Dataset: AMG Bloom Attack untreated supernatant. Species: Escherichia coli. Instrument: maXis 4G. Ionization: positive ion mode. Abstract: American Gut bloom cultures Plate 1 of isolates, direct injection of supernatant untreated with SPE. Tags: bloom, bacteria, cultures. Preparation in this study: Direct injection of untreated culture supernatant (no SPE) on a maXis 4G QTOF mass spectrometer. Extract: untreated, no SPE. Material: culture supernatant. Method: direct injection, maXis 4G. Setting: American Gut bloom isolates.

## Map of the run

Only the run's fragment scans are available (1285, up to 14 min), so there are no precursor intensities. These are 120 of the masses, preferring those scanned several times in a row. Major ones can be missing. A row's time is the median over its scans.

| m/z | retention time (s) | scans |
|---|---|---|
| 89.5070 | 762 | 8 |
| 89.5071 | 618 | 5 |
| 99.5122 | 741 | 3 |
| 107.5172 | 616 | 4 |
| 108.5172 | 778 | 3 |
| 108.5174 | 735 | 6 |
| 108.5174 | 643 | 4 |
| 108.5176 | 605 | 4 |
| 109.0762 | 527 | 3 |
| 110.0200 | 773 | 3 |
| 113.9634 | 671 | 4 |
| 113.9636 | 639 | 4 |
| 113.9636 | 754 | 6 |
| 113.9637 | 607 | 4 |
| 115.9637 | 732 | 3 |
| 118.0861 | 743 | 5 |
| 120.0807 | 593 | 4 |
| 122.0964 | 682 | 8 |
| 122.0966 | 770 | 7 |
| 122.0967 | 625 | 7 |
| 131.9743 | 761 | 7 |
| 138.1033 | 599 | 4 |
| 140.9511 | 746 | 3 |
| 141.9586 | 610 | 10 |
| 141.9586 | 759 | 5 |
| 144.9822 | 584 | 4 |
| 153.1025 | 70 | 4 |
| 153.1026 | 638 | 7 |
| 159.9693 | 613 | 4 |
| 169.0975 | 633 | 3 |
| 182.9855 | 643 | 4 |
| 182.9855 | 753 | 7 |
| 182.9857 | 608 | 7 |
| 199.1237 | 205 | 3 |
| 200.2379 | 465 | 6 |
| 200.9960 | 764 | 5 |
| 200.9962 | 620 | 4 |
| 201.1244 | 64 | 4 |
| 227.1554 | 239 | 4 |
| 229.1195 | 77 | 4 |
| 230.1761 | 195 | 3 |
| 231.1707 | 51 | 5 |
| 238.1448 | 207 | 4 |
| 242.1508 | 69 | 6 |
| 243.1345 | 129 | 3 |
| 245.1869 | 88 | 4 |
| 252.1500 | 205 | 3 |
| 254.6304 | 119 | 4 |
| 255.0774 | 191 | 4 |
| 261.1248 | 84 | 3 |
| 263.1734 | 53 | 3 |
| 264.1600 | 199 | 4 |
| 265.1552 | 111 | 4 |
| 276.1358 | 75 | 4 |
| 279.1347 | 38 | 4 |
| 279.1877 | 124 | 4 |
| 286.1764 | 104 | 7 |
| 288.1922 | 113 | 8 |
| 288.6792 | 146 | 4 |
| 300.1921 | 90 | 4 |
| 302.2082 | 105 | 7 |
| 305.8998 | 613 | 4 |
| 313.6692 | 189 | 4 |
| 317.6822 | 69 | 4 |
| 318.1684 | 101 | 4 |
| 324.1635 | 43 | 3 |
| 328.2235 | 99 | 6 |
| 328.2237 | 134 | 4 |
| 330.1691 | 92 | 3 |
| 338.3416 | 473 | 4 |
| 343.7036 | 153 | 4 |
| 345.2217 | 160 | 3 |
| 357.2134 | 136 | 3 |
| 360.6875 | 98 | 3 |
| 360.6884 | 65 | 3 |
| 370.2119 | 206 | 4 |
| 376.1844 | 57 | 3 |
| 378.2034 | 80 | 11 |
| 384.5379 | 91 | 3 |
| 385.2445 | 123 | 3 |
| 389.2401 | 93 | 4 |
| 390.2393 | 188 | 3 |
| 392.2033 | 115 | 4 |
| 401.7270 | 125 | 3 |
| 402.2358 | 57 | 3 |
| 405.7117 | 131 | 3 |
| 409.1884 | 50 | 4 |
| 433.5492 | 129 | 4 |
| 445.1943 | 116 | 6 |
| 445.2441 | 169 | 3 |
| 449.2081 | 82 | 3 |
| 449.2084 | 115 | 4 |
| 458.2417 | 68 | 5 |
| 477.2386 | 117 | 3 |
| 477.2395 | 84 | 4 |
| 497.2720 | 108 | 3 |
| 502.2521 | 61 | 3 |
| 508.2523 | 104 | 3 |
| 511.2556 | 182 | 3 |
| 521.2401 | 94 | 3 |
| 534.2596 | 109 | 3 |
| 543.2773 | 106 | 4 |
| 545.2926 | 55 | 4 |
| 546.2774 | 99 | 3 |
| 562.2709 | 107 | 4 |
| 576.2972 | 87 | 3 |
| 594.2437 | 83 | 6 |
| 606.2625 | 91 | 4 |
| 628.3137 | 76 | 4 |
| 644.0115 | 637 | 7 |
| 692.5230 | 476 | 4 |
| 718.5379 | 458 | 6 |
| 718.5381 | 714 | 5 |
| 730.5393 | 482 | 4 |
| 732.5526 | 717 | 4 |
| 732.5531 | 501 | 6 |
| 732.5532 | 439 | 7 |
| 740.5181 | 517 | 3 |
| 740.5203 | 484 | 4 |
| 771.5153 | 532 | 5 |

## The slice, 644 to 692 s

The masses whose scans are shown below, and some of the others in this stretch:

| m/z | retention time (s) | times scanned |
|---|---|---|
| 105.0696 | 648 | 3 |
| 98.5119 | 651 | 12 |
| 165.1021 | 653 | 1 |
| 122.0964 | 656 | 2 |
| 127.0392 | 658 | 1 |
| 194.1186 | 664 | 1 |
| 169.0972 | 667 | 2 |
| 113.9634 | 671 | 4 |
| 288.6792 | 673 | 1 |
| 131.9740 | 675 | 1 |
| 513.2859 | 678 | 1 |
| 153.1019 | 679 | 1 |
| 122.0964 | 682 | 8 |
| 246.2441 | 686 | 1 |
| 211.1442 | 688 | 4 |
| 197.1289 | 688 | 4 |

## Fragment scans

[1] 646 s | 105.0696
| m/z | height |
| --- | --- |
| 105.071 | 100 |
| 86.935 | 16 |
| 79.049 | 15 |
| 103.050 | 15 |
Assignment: The ion is C8H9+. This scan alone may not settle the call.

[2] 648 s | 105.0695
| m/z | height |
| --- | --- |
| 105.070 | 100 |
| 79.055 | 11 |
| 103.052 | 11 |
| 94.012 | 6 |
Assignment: The ion is C8H9+. This scan alone may not settle the call.

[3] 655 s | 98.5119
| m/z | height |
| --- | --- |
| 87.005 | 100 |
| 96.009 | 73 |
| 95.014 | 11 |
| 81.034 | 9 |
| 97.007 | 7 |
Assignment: No annotation.

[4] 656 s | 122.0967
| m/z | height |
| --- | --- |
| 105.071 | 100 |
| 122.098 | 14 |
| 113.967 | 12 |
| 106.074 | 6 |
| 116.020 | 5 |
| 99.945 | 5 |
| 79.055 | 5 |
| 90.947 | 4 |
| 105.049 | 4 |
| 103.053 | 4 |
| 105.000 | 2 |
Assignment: The ion is C8H12N+. This scan alone may not settle the call. Confidence 0.96.
Annotated peaks:
105.071 C8H9+ loss of NH3
79.055 C6H7+ loss of C2H5N

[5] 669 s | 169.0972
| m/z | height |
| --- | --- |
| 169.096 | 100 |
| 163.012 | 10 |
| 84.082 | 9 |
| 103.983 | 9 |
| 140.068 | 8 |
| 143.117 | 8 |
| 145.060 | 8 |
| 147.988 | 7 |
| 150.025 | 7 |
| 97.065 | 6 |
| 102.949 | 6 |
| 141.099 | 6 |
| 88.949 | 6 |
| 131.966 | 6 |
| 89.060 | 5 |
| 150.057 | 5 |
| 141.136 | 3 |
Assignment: Ion formula probably C8H13N2O2+. This scan alone may not settle the call.

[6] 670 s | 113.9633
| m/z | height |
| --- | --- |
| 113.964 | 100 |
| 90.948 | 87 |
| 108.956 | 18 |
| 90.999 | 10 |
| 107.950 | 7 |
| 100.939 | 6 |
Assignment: Reads as iron adduct ion (FeC2H4NO+). Confidence 0.94.

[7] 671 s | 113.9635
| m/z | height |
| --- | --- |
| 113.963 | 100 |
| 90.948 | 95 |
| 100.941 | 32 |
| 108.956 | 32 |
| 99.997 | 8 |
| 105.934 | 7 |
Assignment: Reads as iron adduct ion (FeC2H4NO+). This scan alone may not settle the call. Confidence 0.93.

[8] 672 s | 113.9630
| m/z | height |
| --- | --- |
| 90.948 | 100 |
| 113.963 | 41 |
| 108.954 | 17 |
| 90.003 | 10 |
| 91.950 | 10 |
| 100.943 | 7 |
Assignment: Reads as iron adduct ion (FeC2H4NO+). This scan alone may not settle the call. Confidence 0.90.

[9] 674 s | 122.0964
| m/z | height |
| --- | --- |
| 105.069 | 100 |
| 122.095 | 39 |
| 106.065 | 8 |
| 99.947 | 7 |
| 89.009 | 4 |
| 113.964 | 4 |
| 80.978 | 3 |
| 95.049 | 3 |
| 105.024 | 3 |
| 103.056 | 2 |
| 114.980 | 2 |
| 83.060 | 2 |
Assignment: The ion is C8H12N+. This scan alone may not settle the call. Confidence 0.94.
Annotated peaks:
122.095 C8H12N+ (precursor)
106.065 C7H8N+ loss of CH4
105.069 C8H9+ loss of NH3

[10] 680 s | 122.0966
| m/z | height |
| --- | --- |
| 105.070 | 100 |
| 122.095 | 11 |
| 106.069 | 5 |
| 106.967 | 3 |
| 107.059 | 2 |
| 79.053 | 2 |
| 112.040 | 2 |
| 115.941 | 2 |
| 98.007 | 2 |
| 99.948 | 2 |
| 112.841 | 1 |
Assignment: The ion is C8H12N+. Confidence 0.98. Class: Benzene and substituted derivatives. This scan alone may not settle the call.
Annotated peaks:
105.070 C8H9+ loss of NH3

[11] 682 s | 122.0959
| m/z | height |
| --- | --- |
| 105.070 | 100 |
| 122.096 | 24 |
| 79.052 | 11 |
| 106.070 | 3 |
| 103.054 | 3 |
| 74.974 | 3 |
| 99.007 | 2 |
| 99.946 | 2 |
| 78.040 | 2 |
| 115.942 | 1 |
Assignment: Ion formula probably C8H12N+. This scan alone may not settle the call. Confidence 0.81.
Annotated peaks:
122.096 C8H12N+ (precursor)
105.070 C8H9+ loss of NH3

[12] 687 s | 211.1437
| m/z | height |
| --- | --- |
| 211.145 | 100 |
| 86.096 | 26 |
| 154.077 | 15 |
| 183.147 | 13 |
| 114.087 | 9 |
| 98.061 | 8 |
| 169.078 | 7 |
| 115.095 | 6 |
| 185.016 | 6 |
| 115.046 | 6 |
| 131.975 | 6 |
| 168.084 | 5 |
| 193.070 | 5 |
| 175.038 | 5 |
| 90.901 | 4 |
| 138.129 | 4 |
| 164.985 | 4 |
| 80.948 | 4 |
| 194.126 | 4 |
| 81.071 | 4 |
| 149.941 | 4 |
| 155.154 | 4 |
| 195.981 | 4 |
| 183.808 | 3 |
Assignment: Tentatively Cyclo(proline-leucine), CC(C)CC1NC(=O)C2CCCN2C1=O or a related isomer (C11H18N2O2, [M+H]+).

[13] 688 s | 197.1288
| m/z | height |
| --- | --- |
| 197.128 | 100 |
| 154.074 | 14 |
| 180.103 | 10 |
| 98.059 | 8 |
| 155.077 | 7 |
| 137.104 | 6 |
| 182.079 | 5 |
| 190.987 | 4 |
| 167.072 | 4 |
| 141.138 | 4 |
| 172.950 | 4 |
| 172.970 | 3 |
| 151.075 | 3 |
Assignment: C10H17N2O2+; most likely C10H16N2O2 as [M+H]+. No structure assigned.

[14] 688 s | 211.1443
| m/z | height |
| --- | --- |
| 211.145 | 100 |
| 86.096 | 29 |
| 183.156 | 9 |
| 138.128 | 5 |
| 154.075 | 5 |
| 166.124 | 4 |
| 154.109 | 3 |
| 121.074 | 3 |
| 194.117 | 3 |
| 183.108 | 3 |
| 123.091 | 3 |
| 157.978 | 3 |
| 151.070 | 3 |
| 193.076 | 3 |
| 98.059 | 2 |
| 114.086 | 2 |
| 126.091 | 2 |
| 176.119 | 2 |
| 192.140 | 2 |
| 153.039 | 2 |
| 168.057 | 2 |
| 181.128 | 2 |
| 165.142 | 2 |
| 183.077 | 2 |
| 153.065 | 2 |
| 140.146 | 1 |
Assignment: C11H19N2O2+; most likely C11H18N2O2 as [M+H]+. No structure assigned. Confidence 0.90.
Annotated peaks:
211.145 C11H19N2O2+ (precursor)
194.117 C11H16NO2+ loss of NH3
154.075 C7H10N2O2+•
153.065 C7H9N2O2+ loss of C4H10
138.128 C9H16N+ loss of C2H3NO2
126.091 C7H12NO+ loss of C4H7NO
123.091 C7H11N2+ loss of C4H8O2
86.096 C5H12N+

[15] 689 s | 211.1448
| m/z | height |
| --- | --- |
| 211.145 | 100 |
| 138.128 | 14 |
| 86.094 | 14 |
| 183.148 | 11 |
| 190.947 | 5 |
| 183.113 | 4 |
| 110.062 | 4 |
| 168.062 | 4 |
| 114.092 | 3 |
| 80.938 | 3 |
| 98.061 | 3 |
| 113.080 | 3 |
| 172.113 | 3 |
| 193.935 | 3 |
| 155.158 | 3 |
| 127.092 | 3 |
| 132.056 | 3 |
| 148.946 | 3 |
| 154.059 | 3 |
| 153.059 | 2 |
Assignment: Tentatively Cyclo(proline-leucine), CC(C)CC1NC(=O)C2CCCN2C1=O or a related isomer (C11H18N2O2, [M+H]+).

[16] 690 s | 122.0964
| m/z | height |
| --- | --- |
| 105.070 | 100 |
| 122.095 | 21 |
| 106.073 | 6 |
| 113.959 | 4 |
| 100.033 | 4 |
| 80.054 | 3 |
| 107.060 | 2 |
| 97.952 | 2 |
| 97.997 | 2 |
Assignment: The ion is C8H12N+. Confidence 0.98. Class: Benzene and substituted derivatives. This scan alone may not settle the call.
Annotated peaks:
122.095 C8H12N+ (precursor)
105.070 C8H9+ loss of NH3

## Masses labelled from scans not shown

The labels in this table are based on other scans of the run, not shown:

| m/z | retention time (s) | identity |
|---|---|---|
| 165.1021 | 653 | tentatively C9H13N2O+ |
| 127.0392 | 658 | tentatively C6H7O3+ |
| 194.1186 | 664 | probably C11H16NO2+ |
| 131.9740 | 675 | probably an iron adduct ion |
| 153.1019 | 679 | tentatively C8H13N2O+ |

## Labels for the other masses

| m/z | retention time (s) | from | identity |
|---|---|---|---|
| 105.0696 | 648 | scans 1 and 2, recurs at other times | probably C8H9+ (perhaps background, or a peak's tail) |
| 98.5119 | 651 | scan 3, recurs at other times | unknown (perhaps background, or a peak's tail) |
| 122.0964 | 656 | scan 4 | probably C8H12N+ |
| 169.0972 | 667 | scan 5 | tentatively C8H13N2O2+ |
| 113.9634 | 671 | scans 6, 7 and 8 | probably an iron adduct ion |
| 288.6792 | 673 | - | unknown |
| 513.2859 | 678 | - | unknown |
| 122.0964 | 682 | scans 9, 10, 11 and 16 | probably C8H12N+ |
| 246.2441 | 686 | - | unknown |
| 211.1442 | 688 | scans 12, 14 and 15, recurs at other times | tentatively Cyclo(proline-leucine) or an isomer, C11H18N2O2 [M+H]+ (perhaps background, or a peak's tail) |
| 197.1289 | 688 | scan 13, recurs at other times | probably C10H16N2O2 [M+H]+ (perhaps background, or a peak's tail) |